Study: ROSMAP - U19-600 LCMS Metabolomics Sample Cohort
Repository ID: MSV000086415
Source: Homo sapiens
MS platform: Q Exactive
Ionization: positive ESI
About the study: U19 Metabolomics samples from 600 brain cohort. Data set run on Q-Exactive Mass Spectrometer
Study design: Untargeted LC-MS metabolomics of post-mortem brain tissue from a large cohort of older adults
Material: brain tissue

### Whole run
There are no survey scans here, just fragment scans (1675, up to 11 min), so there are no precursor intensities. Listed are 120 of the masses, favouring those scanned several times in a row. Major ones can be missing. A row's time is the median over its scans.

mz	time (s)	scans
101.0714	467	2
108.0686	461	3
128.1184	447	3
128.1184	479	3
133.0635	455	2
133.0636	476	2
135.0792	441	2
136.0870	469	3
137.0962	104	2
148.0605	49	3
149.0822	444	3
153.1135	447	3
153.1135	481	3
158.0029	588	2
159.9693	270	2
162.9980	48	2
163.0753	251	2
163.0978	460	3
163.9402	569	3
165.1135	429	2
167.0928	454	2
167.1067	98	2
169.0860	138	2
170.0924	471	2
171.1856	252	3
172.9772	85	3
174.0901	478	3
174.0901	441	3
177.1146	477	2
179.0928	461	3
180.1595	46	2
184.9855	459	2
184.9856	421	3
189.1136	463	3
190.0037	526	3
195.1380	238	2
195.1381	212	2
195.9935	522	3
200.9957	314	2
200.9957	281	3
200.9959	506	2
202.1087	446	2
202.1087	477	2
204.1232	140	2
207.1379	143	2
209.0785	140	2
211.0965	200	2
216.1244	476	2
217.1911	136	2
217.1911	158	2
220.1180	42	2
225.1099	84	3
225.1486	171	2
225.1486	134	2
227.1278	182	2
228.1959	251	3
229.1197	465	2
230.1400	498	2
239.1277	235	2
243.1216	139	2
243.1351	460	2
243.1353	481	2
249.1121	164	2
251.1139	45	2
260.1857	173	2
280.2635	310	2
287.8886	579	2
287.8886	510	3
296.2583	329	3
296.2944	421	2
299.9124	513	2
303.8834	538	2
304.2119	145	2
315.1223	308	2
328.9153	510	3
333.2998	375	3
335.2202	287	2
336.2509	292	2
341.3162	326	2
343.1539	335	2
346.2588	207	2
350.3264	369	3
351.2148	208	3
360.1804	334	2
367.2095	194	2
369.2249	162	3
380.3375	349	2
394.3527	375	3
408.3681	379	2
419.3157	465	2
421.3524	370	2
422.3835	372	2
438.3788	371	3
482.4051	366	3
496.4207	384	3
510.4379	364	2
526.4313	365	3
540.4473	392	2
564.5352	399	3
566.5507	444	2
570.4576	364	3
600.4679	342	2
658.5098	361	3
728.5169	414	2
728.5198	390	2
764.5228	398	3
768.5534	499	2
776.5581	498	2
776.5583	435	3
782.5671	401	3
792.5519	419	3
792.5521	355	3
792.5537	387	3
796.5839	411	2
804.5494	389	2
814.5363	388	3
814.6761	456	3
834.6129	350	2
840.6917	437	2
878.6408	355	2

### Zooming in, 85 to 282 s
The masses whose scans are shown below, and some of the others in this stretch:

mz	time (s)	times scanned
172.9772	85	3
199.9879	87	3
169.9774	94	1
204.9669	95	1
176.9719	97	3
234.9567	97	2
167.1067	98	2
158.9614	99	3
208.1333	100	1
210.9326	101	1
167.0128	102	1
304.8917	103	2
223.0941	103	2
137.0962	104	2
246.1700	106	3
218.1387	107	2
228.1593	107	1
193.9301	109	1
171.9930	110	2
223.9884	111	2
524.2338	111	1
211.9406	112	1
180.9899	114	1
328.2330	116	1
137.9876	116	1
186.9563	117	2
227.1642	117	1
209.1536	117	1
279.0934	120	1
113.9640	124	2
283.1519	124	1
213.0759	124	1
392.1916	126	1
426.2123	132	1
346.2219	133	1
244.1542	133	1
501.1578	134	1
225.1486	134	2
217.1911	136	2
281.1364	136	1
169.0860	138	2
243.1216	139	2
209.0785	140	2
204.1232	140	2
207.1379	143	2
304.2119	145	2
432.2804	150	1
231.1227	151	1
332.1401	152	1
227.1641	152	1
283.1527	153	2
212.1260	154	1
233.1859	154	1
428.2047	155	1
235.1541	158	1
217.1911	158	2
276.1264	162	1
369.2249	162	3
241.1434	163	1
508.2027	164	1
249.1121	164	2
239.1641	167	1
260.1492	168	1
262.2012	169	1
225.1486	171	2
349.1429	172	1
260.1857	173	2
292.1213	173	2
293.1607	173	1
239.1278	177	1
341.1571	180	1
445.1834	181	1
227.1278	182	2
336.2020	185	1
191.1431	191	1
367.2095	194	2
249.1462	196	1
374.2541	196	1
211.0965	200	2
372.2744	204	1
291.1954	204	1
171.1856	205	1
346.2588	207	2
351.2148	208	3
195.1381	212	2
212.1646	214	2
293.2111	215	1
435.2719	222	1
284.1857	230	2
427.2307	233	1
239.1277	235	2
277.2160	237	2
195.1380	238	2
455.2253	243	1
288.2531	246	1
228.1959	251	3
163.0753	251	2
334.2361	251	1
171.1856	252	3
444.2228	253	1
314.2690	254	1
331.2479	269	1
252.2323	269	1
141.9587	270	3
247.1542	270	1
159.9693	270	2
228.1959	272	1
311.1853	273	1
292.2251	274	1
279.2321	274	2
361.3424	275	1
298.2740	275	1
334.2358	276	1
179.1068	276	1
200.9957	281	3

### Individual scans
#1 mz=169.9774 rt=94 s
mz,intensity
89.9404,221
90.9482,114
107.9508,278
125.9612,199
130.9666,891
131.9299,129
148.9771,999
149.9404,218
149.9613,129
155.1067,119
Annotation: Likely inorganic or metal-containing ion.

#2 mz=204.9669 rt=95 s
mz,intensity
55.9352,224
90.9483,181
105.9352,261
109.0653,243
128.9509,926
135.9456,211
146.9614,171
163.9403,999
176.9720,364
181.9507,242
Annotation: Likely inorganic or metal-containing ion.

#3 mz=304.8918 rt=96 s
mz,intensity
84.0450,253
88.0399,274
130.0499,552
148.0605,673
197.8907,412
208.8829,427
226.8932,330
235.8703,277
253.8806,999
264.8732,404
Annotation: Likely inorganic or metal-containing ion.

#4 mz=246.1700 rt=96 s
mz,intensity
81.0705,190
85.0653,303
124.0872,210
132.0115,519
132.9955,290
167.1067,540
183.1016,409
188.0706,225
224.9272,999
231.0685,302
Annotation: Ion formula probably C12H24NO4+.

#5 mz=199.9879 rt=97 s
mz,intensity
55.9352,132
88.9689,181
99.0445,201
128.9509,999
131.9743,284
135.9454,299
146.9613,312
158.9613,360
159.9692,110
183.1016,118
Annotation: Likely inorganic or metal-containing ion.

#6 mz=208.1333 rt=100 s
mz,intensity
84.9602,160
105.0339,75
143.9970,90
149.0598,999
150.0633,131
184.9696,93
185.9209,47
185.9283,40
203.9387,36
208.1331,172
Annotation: [M]+ of C12H18NO2, probably Benzoylcholine, C[N+](C)(C)CCOC(=O)c1ccccc1. Class: Benzene and substituted derivatives.
Peaks:
105.0339 = C7H5O+ benzoyl
149.0598 = C9H9O2+ loss of C3H9N
208.1331 = C12H18NO2+ (precursor)
Structure candidates for C12H18NO2 [M]+, most likely first:
Benzoylcholine, C[N+](C)(C)CCOC(=O)c1ccccc1: 80%
other: 20%

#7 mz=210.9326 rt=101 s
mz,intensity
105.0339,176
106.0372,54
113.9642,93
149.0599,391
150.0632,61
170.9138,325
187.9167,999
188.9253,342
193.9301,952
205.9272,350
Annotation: Likely inorganic or metal-containing ion.

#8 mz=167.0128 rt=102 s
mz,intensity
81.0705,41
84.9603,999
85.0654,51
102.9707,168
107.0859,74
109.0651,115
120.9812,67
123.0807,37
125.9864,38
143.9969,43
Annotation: Likely calcium adduct ion: CaC5H7N2O2+.

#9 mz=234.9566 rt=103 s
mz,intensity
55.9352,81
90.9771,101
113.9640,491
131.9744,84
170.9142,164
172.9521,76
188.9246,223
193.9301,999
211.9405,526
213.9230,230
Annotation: Likely inorganic or metal-containing ion.

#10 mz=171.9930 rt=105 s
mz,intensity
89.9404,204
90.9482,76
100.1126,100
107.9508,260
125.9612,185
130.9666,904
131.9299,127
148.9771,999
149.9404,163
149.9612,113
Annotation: Likely inorganic or metal-containing ion.

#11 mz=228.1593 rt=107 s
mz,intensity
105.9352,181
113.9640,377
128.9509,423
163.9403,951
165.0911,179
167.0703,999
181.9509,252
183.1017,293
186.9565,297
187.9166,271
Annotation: C12H22NO3+; most likely C12H18O3 as [M+NH4]+. No structure assigned. Some main peaks are unassigned, so the spectrum may be mixed.

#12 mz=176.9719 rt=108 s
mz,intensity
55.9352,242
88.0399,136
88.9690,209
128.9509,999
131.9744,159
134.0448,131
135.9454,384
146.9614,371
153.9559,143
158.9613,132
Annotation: Likely inorganic or metal-containing ion.

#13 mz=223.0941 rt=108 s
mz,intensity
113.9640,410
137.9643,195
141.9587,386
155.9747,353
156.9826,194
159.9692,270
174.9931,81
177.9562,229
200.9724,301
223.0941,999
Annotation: Composition C10H16NaO4+; not identified further. This ion alone may not settle the call. Some main peaks are unassigned, so the spectrum may be mixed.

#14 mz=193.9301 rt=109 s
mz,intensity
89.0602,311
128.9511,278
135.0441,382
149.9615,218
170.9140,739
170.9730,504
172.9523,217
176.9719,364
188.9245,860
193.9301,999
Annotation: Likely inorganic or metal-containing ion.

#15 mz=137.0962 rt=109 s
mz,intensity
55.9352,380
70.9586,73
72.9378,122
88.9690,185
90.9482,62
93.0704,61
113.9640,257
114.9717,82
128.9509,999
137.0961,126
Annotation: C9H13O+; most likely C9H12O as [M+H]+. No structure assigned. Some main peaks are unassigned, so the spectrum may be mixed.

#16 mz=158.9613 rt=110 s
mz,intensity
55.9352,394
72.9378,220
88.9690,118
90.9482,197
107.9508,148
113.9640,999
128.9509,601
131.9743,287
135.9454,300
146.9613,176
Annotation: Likely salt cluster ion.

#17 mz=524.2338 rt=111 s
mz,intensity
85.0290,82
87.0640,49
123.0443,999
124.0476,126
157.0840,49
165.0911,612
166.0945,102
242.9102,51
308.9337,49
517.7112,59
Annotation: Ion formula probably C22H38NO13+.
Peaks:
85.0290 = C4H5O2+
123.0443 = C7H7O2+
165.0911 = C10H13O2+
Structure candidates for C22H34O13 [M+NH4]+, most likely first:
CC(CCc1ccc(O)cc1O)OC1OC(CO)C(OC2OC(CO)C(O)C(O)C2O)C(O)C1O: 25%
COc1ccc(CCOC2OC(COC3OC(CO)C(O)C(O)C3O)C(O)C(O)C2O)cc1OC: 6%
other: 69%

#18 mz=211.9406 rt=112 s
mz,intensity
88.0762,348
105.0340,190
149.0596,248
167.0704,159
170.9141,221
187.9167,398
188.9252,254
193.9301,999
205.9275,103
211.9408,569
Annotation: Likely inorganic or metal-containing ion.

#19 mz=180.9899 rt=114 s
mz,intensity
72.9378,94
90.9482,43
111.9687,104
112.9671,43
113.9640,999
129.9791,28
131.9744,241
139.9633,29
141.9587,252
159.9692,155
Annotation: Likely inorganic or metal-containing ion.

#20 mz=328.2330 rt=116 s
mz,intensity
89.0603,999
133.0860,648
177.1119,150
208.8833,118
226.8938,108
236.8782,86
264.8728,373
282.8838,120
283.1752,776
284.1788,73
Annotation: Ion formula probably C14H34NO7+. Class: Organooxygen compounds.
Peaks:
89.0603 = C4H9O2+
133.0860 = C6H13O3+
177.1119 = C8H17O4+
283.1752 = C12H27O7+ loss of C2H7N
Structure candidates for C14H30O7 [M+NH4]+, most likely first:
CCOCCOCCOCCOCCOCCOCCO: 28%
CCC(O)COCCOCCOCCOCCOCCO: 7%
other: 65%

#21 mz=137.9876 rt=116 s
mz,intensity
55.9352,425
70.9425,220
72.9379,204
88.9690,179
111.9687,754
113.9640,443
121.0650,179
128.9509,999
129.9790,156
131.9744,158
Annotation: Likely inorganic or metal-containing ion.

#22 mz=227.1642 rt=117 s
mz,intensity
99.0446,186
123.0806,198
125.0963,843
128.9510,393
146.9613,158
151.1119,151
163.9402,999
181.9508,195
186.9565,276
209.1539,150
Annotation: C13H23O3+; most likely C13H22O3 as [M+H]+. No structure assigned. Some main peaks are unassigned, so the spectrum may be mixed.

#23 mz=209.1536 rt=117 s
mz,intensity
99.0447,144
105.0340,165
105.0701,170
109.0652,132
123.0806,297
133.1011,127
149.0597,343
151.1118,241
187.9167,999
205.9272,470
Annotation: C13H21O2+; most likely C13H20O2 as [M+H]+. No structure assigned. Some main peaks are unassigned, so the spectrum may be mixed.

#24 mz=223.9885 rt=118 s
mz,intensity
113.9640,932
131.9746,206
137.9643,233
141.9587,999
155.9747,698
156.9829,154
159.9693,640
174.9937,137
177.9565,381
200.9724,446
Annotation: Likely inorganic or metal-containing ion.

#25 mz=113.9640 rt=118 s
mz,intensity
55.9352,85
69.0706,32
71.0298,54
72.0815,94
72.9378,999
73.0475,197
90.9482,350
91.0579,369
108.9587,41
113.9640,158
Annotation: Likely iron adduct ion: FeC2H4NO+.

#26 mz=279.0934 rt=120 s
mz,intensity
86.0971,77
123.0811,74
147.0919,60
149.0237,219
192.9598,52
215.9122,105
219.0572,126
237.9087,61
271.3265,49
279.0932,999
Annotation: By mass alone: 147.0919 C9H11N2+, 86.0971 C5H12N+.

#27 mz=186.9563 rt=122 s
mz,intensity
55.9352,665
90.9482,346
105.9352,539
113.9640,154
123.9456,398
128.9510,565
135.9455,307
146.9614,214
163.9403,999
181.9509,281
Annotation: Likely inorganic or metal-containing ion.

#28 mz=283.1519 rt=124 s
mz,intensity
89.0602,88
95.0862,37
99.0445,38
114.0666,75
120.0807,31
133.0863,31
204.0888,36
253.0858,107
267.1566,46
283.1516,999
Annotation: By mass alone: 133.0863 C6H13O3+, 120.0807 C8H10N+, 114.0666 C4H8N3O+, 99.0445 C5H7O2+, 95.0862 C7H11+, 89.0602 C4H9O2+.

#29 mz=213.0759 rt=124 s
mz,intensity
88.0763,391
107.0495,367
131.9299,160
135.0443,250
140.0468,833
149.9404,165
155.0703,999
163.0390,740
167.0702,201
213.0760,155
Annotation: Tentatively Danielone, COc1cc(C(=O)CO)cc(OC)c1O (C10H12O5, [M+H]+).
Peaks:
107.0495 = C7H7O+
135.0443 = C8H7O2+ loss of C2H6O3
140.0468 = C7H8O3+•
155.0703 = C8H11O3+ loss of C2H2O2
163.0390 = C9H7O3+
167.0702 = C9H11O3+ loss of CH2O2
213.0760 = C10H13O5+ (precursor)
Structure candidates for C10H12O5 [M+H]+, most likely first:
Danielone, COc1cc(C(=O)CO)cc(OC)c1O: 51%
2-hydroxy-1-(3-hydroxy-2,4-dimethoxyphenyl)ethanone, COc1ccc(C(=O)CO)c(OC)c1O: 3%
other: 46%

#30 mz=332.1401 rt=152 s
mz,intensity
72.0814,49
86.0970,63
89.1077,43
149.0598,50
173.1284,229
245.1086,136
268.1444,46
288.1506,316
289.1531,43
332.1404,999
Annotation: C17H19FN3O3+; most likely C17H18FN3O3 as [M+H]+. No structure assigned. Class: Quinolines and derivatives.
Peaks:
72.0814 = C4H10N+
86.0970 = C5H12N+
89.1077 = C4H13N2+
149.0598 = C9H9O2+
268.1444 = C16H18N3O+ loss of CHFO2
288.1506 = C16H19FN3O+ loss of CO2
332.1404 = C17H19FN3O3+ (precursor)

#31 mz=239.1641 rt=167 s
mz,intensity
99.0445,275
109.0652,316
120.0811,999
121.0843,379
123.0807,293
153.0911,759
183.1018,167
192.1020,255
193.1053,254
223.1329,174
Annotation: Precursor loses C4H8 to 183.1018. By mass alone: 123.0807 C8H11O+, 109.0652 C7H9O+, 99.0445 C5H7O2+.

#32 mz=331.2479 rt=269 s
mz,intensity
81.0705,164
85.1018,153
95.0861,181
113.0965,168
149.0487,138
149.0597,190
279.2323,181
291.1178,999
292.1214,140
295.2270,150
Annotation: C18H35O5+; most likely C18H34O5 as [M+H]+. No structure assigned.

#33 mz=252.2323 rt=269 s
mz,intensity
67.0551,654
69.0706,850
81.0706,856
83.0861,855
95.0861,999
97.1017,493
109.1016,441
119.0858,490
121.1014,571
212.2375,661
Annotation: Tentatively the lipid FA 16:2 amide (C16H29NO, [M+H]+).
Peaks:
67.0551 = C5H7+
69.0706 = C5H9+
81.0706 = C6H9+
83.0861 = C6H11+
95.0861 = C7H11+
97.1017 = C7H13+
109.1016 = C8H13+
119.0858 = C9H11+
121.1014 = C9H13+

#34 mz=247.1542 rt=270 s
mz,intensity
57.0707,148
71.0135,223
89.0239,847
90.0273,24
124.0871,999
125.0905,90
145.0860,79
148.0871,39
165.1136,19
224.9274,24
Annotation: Composition C12H23O5+; not identified further. Class: Hydroxy acids and derivatives.
Peaks:
57.0707 = C4H9+
71.0135 = C3H3O2+
89.0239 = C3H5O3+
145.0860 = C7H13O3+

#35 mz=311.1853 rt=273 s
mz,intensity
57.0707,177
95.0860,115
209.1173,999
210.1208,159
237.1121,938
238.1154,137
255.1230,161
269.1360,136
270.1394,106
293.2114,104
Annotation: C17H27O5+; most likely C17H26O5 as [M+H]+. No structure assigned.
Peaks:
57.0707 = C4H9+
95.0860 = C7H11+
209.1173 = C12H17O3+
237.1121 = C13H17O4+ loss of C4H10O
255.1230 = C13H19O5+ loss of C4H8

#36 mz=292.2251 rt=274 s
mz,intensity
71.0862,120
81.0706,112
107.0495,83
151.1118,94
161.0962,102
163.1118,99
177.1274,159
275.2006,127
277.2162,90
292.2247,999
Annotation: By mass alone: 81.0706 C6H9+, 71.0862 C5H11+.

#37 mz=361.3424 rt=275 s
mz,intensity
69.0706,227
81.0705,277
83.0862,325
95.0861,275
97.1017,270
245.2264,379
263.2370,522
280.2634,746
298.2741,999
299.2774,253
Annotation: By mass alone: 97.1017 C7H13+, 95.0861 C7H11+, 83.0862 C6H11+, 81.0705 C6H9+.

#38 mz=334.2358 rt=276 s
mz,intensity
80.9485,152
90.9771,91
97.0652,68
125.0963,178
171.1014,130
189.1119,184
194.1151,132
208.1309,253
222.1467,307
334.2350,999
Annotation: Ion formula probably C18H33NNaO3+. A better scan would help confirm this.
Peaks:
97.0652 = C6H9O+
125.0963 = C8H13O+
171.1014 = C9H15O3+
194.1151 = C9H17NNaO2+
208.1309 = C10H19NNaO2+
222.1467 = C11H21NNaO2+
334.2350 = C18H33NNaO3+ (precursor)

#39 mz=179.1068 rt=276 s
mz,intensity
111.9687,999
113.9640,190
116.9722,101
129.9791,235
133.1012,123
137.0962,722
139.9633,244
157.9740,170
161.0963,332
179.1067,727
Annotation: C11H15O2+; most likely C11H14O2 as [M+H]+. No structure assigned. Some main peaks are unassigned, so the spectrum may be mixed.

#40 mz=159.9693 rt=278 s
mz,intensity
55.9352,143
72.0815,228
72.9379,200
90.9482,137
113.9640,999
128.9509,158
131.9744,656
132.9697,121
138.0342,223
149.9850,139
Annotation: Likely inorganic or metal-containing ion.

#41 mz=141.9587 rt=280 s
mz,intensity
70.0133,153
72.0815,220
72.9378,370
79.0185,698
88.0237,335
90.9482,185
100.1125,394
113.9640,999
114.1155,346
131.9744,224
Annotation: Likely iron adduct ion: FeC3H4NO2+. A better scan would help confirm this.

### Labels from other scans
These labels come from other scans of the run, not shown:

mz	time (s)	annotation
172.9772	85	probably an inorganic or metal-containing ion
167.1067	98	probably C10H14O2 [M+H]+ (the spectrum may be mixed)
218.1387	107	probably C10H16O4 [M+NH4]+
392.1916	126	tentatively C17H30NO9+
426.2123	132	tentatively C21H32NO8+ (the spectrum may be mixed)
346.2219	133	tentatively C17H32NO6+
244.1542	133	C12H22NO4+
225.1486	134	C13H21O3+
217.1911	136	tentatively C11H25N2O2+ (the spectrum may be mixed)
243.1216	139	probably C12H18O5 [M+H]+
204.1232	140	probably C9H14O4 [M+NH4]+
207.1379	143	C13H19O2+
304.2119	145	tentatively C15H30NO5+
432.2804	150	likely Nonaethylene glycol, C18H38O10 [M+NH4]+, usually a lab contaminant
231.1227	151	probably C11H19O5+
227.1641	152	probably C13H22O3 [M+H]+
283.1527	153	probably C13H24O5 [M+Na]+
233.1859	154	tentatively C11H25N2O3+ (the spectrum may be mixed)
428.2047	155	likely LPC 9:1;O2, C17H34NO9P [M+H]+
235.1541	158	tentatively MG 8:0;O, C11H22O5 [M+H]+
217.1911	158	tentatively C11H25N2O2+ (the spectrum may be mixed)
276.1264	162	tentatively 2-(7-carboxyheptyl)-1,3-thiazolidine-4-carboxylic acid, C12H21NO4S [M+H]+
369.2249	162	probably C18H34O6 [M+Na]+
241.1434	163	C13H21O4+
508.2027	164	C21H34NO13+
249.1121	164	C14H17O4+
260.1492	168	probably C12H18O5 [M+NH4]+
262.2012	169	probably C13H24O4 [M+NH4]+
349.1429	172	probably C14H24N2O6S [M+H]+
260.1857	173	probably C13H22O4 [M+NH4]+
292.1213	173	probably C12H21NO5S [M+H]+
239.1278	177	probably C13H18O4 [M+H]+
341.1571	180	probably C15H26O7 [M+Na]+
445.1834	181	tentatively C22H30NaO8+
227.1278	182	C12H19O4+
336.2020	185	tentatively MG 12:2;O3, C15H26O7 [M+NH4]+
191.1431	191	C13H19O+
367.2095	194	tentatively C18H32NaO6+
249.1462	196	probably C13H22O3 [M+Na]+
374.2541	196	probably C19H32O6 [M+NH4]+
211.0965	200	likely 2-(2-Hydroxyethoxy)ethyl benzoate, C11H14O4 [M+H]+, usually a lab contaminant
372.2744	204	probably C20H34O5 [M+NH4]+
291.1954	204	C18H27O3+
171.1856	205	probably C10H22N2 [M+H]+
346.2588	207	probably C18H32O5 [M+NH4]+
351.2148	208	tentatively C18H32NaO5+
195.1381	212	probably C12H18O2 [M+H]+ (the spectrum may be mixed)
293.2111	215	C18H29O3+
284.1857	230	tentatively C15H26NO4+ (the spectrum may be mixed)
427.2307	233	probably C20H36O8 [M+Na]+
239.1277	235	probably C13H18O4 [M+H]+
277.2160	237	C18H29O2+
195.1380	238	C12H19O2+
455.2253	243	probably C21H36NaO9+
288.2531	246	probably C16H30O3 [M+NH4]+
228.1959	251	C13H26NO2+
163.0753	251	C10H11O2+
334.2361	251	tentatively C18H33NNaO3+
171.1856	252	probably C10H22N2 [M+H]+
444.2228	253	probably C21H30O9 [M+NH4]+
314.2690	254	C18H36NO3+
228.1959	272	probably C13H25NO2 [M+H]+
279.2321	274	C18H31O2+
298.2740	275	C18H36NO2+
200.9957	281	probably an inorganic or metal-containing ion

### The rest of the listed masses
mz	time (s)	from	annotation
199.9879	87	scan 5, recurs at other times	probably an inorganic or metal-containing ion (perhaps background, or a peak's tail)
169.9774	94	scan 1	probably an inorganic or metal-containing ion
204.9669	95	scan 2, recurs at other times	probably an inorganic or metal-containing ion (perhaps background, or a peak's tail)
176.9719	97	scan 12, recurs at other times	probably an inorganic or metal-containing ion (perhaps background, or a peak's tail)
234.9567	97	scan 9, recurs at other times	probably an inorganic or metal-containing ion (perhaps background, or a peak's tail)
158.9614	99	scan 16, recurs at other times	probably a salt cluster ion (perhaps background, or a peak's tail)
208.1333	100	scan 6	likely Benzoylcholine, C12H18NO2 [M]+
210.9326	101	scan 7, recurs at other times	probably an inorganic or metal-containing ion (perhaps background, or a peak's tail)
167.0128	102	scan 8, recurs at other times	probably a calcium adduct ion (perhaps background, or a peak's tail)
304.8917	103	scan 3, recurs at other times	probably an inorganic or metal-containing ion (perhaps background, or a peak's tail)
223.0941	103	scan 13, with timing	probably [M+Na]+ of the molecule that gives 218.1387 (C10H16O4)
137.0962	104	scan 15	probably C9H12O [M+H]+ (the spectrum may be mixed)
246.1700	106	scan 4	tentatively C12H24NO4+
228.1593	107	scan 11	probably C12H18O3 [M+NH4]+ (the spectrum may be mixed)
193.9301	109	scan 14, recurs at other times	probably an inorganic or metal-containing ion (perhaps background, or a peak's tail)
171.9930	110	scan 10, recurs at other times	probably an inorganic or metal-containing ion (perhaps background, or a peak's tail)
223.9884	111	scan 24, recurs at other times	probably an inorganic or metal-containing ion (perhaps background, or a peak's tail)
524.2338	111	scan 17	tentatively C22H38NO13+
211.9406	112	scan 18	probably an inorganic or metal-containing ion
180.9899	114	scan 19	probably an inorganic or metal-containing ion
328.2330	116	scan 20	tentatively C14H34NO7+
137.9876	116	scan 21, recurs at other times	probably an inorganic or metal-containing ion (perhaps background, or a peak's tail)
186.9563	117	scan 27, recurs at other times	probably an inorganic or metal-containing ion (perhaps background, or a peak's tail)
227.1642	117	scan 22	probably C13H22O3 [M+H]+ (the spectrum may be mixed)
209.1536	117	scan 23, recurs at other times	probably C13H20O2 [M+H]+ (the spectrum may be mixed) (perhaps background, or a peak's tail)
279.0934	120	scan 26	unlabelled
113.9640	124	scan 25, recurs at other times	probably an iron adduct ion (perhaps background, or a peak's tail)
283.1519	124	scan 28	unlabelled
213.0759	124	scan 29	tentatively Danielone, C10H12O5 [M+H]+
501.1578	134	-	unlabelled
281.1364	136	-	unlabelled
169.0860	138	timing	probably [M+H-H2O]+ of the molecule that gives 204.1232 (C9H14O4)
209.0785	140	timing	probably [M+Na]+ of the molecule that gives 204.1232 (C9H14O4)
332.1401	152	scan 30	probably C17H18FN3O3 [M+H]+
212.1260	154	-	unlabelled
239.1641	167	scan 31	unlabelled
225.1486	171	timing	probably [M+H-H2O]+ of the molecule that gives 260.1857 (C13H22O4)
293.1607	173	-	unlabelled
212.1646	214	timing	probably [M+NH4]+ of the molecule that gives 195.1381 (C12H18O2)
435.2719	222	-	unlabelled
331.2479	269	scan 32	probably C18H34O5 [M+H]+
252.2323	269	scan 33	tentatively FA 16:2 amide, C16H29NO [M+H]+
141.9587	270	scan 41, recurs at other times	probably an iron adduct ion (perhaps background, or a peak's tail)
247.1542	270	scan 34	C12H23O5+
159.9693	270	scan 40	probably an inorganic or metal-containing ion
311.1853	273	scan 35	probably C17H26O5 [M+H]+
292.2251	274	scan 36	unlabelled
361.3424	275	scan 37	unlabelled
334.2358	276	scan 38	tentatively C18H33NNaO3+
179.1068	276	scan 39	probably C11H14O2 [M+H]+ (the spectrum may be mixed)

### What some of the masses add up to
- At 107 s, 2 masses probably come from one molecule, C10H16O4: 218.1387 [M+NH4]+ and 223.0941 [M+Na]+.
- At 140 s, 3 masses probably come from one molecule, C9H14O4: 204.1232 [M+NH4]+, 209.0785 [M+Na]+ and 169.0860 [M+H-H2O]+.
- At 173 s, 2 masses probably come from one molecule, C13H22O4: 260.1857 [M+NH4]+ and 225.1486 [M+H-H2O]+.
- At 212 s, 2 masses probably come from one molecule, C12H18O2: 195.1381 [M+H]+ and 212.1646 [M+NH4]+.